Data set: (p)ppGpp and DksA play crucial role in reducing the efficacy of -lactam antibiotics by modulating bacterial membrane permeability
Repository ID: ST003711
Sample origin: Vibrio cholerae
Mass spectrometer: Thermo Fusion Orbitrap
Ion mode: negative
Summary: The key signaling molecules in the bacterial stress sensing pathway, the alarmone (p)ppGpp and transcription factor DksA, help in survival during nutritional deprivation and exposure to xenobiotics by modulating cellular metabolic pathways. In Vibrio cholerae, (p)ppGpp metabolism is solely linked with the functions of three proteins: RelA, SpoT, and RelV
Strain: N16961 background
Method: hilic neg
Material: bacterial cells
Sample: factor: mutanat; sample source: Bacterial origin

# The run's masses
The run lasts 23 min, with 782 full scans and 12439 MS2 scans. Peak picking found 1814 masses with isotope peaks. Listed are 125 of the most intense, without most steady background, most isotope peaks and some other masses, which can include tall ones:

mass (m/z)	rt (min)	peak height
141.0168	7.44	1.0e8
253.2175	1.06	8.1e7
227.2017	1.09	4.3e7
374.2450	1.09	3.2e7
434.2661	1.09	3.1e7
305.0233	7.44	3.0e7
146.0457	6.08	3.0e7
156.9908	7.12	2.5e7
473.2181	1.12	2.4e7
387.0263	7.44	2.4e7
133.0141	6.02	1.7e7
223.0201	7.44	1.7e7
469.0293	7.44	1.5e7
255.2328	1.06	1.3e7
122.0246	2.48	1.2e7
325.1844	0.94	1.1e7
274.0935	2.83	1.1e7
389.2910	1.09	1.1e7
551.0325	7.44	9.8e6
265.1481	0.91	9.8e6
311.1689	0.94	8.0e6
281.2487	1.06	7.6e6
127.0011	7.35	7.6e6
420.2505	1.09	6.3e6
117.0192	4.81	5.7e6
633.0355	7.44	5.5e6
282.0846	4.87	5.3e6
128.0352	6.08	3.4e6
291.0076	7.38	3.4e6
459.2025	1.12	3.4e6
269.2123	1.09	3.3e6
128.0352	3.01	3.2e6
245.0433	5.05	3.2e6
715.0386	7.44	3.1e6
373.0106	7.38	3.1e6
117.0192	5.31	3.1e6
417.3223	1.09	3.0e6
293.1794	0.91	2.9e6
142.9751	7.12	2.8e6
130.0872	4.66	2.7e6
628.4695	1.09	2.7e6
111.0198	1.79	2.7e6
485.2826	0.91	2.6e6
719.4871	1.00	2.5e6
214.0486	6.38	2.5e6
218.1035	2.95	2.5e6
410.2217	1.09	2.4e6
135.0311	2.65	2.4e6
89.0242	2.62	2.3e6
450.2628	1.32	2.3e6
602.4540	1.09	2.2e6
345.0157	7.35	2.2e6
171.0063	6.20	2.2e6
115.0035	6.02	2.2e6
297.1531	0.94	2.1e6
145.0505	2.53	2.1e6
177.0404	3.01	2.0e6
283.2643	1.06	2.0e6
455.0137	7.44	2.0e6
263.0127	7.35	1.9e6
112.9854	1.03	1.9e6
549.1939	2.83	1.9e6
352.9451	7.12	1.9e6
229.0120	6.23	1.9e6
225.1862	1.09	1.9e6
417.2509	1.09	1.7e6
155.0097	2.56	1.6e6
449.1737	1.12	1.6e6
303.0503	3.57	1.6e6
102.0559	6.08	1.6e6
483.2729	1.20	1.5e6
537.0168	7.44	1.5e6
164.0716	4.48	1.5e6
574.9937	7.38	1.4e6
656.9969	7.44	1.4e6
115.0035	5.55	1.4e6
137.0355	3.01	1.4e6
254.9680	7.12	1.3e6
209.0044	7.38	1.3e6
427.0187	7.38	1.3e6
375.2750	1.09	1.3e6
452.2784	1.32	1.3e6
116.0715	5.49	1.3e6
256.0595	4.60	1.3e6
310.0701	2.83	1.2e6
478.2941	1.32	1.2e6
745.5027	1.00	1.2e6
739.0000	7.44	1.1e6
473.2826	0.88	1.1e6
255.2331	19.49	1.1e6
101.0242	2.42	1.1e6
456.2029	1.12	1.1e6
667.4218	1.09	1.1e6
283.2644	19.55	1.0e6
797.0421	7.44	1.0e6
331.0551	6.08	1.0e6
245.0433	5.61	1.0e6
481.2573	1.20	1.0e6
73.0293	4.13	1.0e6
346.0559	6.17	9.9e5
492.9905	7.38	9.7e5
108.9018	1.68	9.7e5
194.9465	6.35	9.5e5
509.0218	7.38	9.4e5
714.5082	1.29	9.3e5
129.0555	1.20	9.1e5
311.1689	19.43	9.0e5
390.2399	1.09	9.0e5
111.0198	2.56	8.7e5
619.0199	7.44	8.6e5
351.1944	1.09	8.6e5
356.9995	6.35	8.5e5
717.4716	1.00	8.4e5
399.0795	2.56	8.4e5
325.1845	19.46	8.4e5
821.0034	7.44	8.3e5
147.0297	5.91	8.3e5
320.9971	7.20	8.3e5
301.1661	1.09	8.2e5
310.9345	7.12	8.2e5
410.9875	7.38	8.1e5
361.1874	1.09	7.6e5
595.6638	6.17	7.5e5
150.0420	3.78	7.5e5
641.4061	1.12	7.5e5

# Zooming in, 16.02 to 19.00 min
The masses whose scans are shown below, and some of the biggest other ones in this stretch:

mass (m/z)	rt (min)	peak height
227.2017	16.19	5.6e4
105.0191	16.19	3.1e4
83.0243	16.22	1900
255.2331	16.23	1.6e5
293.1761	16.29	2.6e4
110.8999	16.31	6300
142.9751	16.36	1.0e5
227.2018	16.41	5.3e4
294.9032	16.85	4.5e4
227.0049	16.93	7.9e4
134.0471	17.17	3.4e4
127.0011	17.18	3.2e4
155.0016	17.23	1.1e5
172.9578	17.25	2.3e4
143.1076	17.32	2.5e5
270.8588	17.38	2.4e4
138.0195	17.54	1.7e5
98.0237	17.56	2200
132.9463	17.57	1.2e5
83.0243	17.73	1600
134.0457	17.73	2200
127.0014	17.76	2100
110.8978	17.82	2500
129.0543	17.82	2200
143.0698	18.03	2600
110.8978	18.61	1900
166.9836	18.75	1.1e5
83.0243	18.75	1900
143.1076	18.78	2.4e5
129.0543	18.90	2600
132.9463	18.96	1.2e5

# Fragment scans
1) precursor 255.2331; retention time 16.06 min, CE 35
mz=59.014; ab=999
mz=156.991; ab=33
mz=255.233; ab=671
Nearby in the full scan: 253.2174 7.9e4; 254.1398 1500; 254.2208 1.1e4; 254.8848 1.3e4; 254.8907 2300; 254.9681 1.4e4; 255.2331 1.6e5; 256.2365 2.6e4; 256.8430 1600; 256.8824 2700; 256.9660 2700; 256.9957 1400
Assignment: Ion formula C16H31O2-; adduct and structure open. Confidence 0.98.
Fragment ions:
  m/z 59.014 C2H3O2- loss of C14H28
  m/z 255.233 C16H31O2- (precursor)
Candidates for C16H32O2 [M-H]-, with the chance of each:
  tetradecan-2-yl acetate, CCCCCCCCCCCCC(C)OC(C)=O (0.08)
  Tetradecyl acetate, CCCCCCCCCCCCCCOC(C)=O (0.07)
  tetradecan-7-yl acetate, CCCCCCCC(CCCCCC)OC(C)=O (0.05)
  tetradecan-6-yl acetate, CCCCCCCCC(CCCCC)OC(C)=O (0.05)
  tetradecan-5-yl acetate, CCCCCCCCCC(CCCC)OC(C)=O (0.03)
  none of these (0.72)

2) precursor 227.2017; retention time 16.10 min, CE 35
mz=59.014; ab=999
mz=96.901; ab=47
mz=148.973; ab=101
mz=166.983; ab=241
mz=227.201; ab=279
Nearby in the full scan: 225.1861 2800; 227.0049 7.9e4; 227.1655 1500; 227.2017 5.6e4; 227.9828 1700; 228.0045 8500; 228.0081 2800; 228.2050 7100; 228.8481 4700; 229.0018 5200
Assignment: Ion C14H27O2-, likely [M-H]- of C14H28O2; structure open. Confidence 0.94.
Fragment ions:
  m/z 59.014 C2H3O2- loss of C12H24
  m/z 227.201 C14H27O2- (precursor)
Candidates for C14H28O2 [M-H]-, with the chance of each:
  Dodecyl acetate, CCCCCCCCCCCCOC(C)=O (0.11)
  Myristic acid, CCCCCCCCCCCCCC(=O)O (0.10)
  none of these (0.79)

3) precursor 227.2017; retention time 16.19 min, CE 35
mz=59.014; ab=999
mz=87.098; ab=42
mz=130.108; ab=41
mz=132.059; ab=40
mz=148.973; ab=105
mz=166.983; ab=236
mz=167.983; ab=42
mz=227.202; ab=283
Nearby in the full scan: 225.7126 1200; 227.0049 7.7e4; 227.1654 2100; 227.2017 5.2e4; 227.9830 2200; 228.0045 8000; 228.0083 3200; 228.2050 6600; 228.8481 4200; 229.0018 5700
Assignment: Ion C14H27O2-, likely [M-H]- of C14H28O2; structure open. Confidence 0.94.
Fragment ions:
  m/z 59.014 C2H3O2- loss of C12H24
  m/z 227.202 C14H27O2- (precursor)
Candidates for C14H28O2 [M-H]-, with the chance of each:
  Dodecyl acetate, CCCCCCCCCCCCOC(C)=O (0.11)
  Myristic acid, CCCCCCCCCCCCCC(=O)O (0.10)
  none of these (0.79)

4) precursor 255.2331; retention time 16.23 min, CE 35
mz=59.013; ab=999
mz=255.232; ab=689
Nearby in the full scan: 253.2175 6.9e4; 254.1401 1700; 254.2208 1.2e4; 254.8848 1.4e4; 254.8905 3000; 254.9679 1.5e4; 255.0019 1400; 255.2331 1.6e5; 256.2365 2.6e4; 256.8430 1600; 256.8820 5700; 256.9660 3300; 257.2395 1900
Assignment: Ion formula C16H31O2-; adduct and structure open. Confidence 0.99.
Fragment ions:
  m/z 59.013 C2H3O2- loss of C14H28
  m/z 255.232 C16H31O2- (precursor)
Candidates for C16H32O2 [M-H]-, with the chance of each:
  Tetradecyl acetate, CCCCCCCCCCCCCCOC(C)=O (0.14)
  tetradecan-2-yl acetate, CCCCCCCCCCCCC(C)OC(C)=O (0.04)
  tetradecan-7-yl acetate, CCCCCCCC(CCCCCC)OC(C)=O (0.04)
  none of these (0.78)

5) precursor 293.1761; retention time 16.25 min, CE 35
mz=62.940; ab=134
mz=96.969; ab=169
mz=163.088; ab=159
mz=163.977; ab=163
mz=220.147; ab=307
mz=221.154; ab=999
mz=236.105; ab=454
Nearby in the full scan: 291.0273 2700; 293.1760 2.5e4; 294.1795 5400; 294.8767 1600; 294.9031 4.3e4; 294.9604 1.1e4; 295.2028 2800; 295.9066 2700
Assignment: Ion formula C17H25O4-; adduct and structure open. Confidence 1.00.
Fragment ions:
  m/z 220.147 C14H20O2-•
  m/z 221.154 C14H21O2- loss of C3H4O2
  m/z 236.105 C13H16O4-•

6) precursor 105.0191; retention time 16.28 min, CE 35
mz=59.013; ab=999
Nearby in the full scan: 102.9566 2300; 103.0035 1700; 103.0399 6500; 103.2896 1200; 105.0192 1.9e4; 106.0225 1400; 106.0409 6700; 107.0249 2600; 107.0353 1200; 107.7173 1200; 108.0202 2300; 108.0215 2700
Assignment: Ion formula C3H5O4-; adduct and structure open. Confidence 1.00.
Fragment ions:
  m/z 59.013 C2H3O2- loss of CH2O2

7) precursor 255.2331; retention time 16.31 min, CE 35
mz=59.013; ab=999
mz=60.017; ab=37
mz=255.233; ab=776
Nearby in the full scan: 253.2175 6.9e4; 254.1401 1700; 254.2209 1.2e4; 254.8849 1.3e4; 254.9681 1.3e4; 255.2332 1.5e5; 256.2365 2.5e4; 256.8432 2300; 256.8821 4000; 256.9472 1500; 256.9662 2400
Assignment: Ion formula C16H31O2-; adduct and structure open. Confidence 0.98.
Fragment ions:
  m/z 59.013 C2H3O2- loss of C14H28
  m/z 255.233 C16H31O2- (precursor)
Candidates for C16H32O2 [M-H]-, with the chance of each:
  tetradecan-2-yl acetate, CCCCCCCCCCCCC(C)OC(C)=O (0.09)
  tetradecan-7-yl acetate, CCCCCCCC(CCCCCC)OC(C)=O (0.07)
  Tetradecyl acetate, CCCCCCCCCCCCCCOC(C)=O (0.07)
  tetradecan-6-yl acetate, CCCCCCCCC(CCCCC)OC(C)=O (0.05)
  tetradecan-5-yl acetate, CCCCCCCCCC(CCCC)OC(C)=O (0.03)
  none of these (0.69)

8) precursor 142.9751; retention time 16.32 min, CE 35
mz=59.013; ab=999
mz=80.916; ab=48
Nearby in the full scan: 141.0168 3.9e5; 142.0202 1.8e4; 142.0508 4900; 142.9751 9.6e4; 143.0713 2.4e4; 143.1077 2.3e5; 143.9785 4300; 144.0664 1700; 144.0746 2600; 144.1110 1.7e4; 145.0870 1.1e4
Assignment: Ion formula C2H4ClO5-; adduct and structure open. Another ion of the same compound would help confirm this. Confidence 0.90.

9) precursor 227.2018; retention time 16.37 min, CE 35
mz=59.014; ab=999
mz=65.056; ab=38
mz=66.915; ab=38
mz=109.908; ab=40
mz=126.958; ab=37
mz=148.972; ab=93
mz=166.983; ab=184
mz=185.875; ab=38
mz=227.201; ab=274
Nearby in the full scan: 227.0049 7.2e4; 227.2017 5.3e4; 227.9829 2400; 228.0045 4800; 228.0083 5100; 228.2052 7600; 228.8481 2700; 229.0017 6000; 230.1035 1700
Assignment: Ion C14H27O2-, likely [M-H]- of C14H28O2; structure open. Confidence 0.93.
Fragment ions:
  m/z 59.014 C2H3O2- loss of C12H24
  m/z 227.201 C14H27O2- (precursor)
Candidates for C14H28O2 [M-H]-, with the chance of each:
  Dodecyl acetate, CCCCCCCCCCCCOC(C)=O (0.11)
  Myristic acid, CCCCCCCCCCCCCC(=O)O (0.10)
  none of these (0.79)

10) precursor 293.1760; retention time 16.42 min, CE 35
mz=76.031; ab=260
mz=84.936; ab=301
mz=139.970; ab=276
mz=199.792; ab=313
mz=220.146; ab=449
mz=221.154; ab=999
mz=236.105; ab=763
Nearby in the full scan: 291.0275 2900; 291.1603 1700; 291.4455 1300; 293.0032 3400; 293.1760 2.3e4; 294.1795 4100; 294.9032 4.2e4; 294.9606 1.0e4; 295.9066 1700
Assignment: Ion formula C17H25O4-; adduct and structure open. Confidence 1.00.
Fragment ions:
  m/z 76.031 C6H4-•
  m/z 220.146 C14H20O2-•
  m/z 221.154 C14H21O2- loss of C3H4O2
  m/z 236.105 C13H16O4-•

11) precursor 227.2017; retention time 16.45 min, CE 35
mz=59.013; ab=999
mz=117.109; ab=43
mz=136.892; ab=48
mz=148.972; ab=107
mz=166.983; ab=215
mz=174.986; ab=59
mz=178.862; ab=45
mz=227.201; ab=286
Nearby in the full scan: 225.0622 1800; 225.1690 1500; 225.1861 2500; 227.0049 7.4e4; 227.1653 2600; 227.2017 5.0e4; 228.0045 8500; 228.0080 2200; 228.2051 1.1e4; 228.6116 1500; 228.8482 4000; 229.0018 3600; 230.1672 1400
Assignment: Ion C14H27O2-, likely [M-H]- of C14H28O2; structure open. Confidence 0.94. Likely class: Fatty Acyls.
Fragment ions:
  m/z 59.013 C2H3O2- loss of C12H24
  m/z 227.201 C14H27O2- (precursor)
Candidates for C14H28O2 [M-H]-, with the chance of each:
  Dodecyl acetate, CCCCCCCCCCCCOC(C)=O (0.11)
  Myristic acid, CCCCCCCCCCCCCC(=O)O (0.10)
  none of these (0.79)

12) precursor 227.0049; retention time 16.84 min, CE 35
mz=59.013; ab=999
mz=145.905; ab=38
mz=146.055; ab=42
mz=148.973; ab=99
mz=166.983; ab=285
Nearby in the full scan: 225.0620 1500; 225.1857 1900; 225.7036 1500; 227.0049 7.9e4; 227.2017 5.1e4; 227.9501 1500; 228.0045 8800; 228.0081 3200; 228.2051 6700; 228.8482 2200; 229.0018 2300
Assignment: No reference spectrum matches. Candidate ion formulas, none certain: C6H11O5S2- 0.58. Top candidate: [M-H]- of C6H12O5S2. Under C6H11O5S2-: assigned product ions: 166.983 C4H7O3S2-, 148.973 C4H5O2S2-, 59.013 C2H3O2-. Losses from the precursor: C2H4O2 to 166.983.

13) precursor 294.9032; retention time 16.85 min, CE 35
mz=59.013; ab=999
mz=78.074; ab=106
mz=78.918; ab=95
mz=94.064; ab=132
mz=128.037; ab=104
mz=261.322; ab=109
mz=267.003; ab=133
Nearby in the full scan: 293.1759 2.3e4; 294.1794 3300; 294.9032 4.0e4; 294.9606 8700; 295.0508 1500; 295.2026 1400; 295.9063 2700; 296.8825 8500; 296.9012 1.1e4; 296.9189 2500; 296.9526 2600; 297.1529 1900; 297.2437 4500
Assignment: Reads as salt cluster ion (C4H6O8ClK2-). This scan alone may not settle the call. Confidence 0.95.

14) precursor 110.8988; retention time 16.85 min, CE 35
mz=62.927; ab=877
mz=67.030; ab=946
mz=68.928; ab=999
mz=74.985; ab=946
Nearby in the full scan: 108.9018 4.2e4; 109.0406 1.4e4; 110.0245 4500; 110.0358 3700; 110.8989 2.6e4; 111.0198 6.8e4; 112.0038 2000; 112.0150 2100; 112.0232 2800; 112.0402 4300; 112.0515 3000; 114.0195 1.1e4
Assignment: Likely inorganic or metal-containing ion. Confidence 0.65. The spectrum may be mixed.

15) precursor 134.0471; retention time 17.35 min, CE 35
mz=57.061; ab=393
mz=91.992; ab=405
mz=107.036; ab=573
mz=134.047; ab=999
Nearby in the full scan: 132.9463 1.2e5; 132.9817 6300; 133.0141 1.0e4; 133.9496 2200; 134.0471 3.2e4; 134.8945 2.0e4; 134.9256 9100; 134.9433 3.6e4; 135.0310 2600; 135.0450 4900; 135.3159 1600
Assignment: Ion formula C5H4N5-; adduct and structure open.

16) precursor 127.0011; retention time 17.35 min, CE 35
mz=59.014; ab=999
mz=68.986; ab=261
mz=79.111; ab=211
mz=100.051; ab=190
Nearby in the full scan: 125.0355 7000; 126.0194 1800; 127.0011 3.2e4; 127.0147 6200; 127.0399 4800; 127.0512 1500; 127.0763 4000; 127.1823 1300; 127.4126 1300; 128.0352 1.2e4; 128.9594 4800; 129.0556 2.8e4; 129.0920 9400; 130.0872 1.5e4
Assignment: Ion C3H4NaO4-, likely [M+Na-2H]- of C3H6O4; structure open. Another ion of the same compound would help confirm this. Confidence 0.87.
Fragment ions:
  m/z 59.014 C2H3O2- loss of CHNaO2

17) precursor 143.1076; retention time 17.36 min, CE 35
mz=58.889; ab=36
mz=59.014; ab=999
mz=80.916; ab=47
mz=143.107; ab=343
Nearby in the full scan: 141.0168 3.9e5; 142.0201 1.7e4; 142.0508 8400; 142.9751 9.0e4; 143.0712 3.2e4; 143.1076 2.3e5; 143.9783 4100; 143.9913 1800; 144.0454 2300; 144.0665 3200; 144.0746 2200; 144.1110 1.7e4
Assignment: Ion C8H15O2-, likely [M-H]- of C8H16O2; structure open. Confidence 0.79.
Fragment ions:
  m/z 59.014 C2H3O2- loss of C6H12
  m/z 143.107 C8H15O2- (precursor)
Candidates for C8H16O2 [M-H]-, with the chance of each:
  Hexyl acetate, CCCCCCOC(C)=O (0.15)
  octanoate, CCCCCCCC(=O)O (0.10)
  none of these (0.75)

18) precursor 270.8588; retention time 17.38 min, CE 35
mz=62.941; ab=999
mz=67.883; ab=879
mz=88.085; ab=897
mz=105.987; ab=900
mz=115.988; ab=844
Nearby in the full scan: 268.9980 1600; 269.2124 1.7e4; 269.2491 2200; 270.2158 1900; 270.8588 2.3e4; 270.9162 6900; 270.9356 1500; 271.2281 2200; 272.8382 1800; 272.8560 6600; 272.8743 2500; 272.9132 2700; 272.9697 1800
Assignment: Likely inorganic or metal-containing ion. Confidence 0.65.

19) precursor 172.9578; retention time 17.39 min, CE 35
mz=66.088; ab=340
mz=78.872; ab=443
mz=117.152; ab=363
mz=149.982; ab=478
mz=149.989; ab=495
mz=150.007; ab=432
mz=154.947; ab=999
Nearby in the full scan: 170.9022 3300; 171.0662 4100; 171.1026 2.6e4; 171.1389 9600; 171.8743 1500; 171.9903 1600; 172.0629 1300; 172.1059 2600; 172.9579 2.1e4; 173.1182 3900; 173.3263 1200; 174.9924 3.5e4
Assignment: Reads as calcium adduct ion (CaC2H3N3O2S-). Confidence 0.60.

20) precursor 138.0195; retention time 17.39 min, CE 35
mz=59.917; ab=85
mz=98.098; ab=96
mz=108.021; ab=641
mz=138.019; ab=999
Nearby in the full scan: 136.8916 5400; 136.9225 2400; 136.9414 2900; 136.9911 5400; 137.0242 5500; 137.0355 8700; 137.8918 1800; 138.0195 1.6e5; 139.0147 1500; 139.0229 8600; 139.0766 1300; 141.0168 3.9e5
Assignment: Ion C6H4NO3-, likely [M-H]- of C6H5NO3; structure open.

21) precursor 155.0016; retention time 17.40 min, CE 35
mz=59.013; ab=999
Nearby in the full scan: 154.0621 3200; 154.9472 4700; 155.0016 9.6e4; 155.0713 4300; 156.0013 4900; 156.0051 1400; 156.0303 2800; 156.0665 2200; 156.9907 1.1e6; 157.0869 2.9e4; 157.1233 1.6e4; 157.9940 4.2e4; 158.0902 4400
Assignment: Best ion formula, uncertain: C3H7O5S-. The call may need more than this one scan. Confidence 0.84.
Fragment ions:
  m/z 59.013 C2H3O2- loss of CH4O3S
Candidates for C3H8O5S [M-H]-, with the chance of each:
  LLQ, O=S(=O)(O)CC(O)CO (0.45)
  2,2-dihydroxypropane-1-sulfonic acid, CC(O)(O)CS(=O)(=O)O (0.03)
  none of these (0.52)

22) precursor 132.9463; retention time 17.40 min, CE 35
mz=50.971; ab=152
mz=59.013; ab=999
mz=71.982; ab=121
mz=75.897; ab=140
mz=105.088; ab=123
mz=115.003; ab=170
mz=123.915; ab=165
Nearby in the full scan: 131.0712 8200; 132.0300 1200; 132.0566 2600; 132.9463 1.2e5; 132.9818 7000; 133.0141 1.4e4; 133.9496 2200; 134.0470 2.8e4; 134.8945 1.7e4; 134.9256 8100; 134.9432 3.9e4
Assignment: Best ion formula, uncertain: CH3Cl2O3-. Another ion of the same compound would help confirm this. Some main peaks are unassigned, so the spectrum may be mixed.

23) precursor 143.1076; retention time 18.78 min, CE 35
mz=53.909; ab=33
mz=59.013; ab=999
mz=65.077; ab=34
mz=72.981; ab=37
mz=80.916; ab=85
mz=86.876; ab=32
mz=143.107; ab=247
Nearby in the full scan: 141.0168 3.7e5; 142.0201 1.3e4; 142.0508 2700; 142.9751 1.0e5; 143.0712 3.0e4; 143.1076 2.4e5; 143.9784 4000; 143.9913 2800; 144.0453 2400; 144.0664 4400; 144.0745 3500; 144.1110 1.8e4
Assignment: Ion C8H15O2-, likely [M-H]- of C8H16O2; structure open. This scan alone may not settle the call. Confidence 0.89.
Fragment ions:
  m/z 59.013 C2H3O2- loss of C6H12
  m/z 143.107 C8H15O2- (precursor)
Candidates for C8H16O2 [M-H]-, with the chance of each:
  Hexyl acetate, CCCCCCOC(C)=O (0.23)
  none of these (0.77)

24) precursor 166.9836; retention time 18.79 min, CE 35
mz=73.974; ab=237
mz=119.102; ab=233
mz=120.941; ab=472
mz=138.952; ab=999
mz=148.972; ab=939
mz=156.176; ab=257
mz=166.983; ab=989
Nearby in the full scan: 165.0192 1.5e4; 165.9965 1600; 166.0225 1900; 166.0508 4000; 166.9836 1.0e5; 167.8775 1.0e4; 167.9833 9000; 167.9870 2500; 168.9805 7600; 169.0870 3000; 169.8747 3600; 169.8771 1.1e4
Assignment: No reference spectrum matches. Candidate ion formulas, none certain: C4H7O3S2- 0.70. Top candidate: [M-H]- of C4H8O3S2. Under C4H7O3S2-: peaks explained: 148.972 C4H5O2S2-, 138.952 C2H3O3S2-, 120.941 C2HO2S2-. Losses from the precursor: H2O to 148.972, C2H4 to 138.952, C2H6O to 120.941.

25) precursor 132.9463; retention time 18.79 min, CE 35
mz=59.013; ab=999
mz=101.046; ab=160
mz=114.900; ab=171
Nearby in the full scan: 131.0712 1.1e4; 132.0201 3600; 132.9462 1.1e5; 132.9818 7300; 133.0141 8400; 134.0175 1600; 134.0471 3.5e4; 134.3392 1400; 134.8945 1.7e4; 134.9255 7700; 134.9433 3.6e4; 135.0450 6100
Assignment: Best ion formula, uncertain: CH3Cl2O3-. Another ion of the same compound would help confirm this. Some main peaks are unassigned, so the spectrum may be mixed.

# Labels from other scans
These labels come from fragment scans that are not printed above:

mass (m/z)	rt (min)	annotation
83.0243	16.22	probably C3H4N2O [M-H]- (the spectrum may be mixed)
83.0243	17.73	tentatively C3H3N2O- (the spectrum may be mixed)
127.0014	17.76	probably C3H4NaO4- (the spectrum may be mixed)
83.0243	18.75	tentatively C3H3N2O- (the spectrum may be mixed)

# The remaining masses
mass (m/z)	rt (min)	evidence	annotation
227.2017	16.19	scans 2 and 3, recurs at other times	probably C14H28O2 [M-H]- (perhaps background, or a peak's tail)
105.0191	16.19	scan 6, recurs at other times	C3H5O4- (perhaps background, or a peak's tail)
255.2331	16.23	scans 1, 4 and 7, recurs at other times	C16H31O2- (perhaps background, or a peak's tail)
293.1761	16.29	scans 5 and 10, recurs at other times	C17H25O4- (perhaps background, or a peak's tail)
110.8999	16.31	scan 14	probably an inorganic or metal-containing ion
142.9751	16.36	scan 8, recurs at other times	probably C2H4ClO5- (perhaps background, or a peak's tail)
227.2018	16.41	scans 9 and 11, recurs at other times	probably C14H28O2 [M-H]- (perhaps background, or a peak's tail)
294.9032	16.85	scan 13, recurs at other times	probably a salt cluster ion (perhaps background, or a peak's tail)
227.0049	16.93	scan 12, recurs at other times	unassigned (perhaps background, or a peak's tail)
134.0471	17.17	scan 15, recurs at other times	probably C5H4N5- (perhaps background, or a peak's tail)
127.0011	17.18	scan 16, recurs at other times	probably C3H6O4 [M+Na-2H]- (perhaps background, or a peak's tail)
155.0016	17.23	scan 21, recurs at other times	tentatively C3H7O5S- (perhaps background, or a peak's tail)
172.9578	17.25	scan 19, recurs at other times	probably a calcium adduct ion (perhaps background, or a peak's tail)
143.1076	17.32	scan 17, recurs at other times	probably C8H16O2 [M-H]- (perhaps background, or a peak's tail)
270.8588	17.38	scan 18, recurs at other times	probably an inorganic or metal-containing ion (perhaps background, or a peak's tail)
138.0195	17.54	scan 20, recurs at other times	probably C6H5NO3 [M-H]- (perhaps background, or a peak's tail)
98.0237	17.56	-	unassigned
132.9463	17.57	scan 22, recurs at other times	tentatively CH3Cl2O3- (the spectrum may be mixed) (perhaps background, or a peak's tail)
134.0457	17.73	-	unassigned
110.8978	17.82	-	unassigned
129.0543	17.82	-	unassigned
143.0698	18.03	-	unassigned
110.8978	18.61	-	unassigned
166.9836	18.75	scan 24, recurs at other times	unassigned (perhaps background, or a peak's tail)
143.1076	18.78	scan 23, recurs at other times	probably C8H16O2 [M-H]- (perhaps background, or a peak's tail)
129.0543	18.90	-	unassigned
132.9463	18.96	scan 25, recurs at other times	tentatively CH3Cl2O3- (the spectrum may be mixed) (perhaps background, or a peak's tail)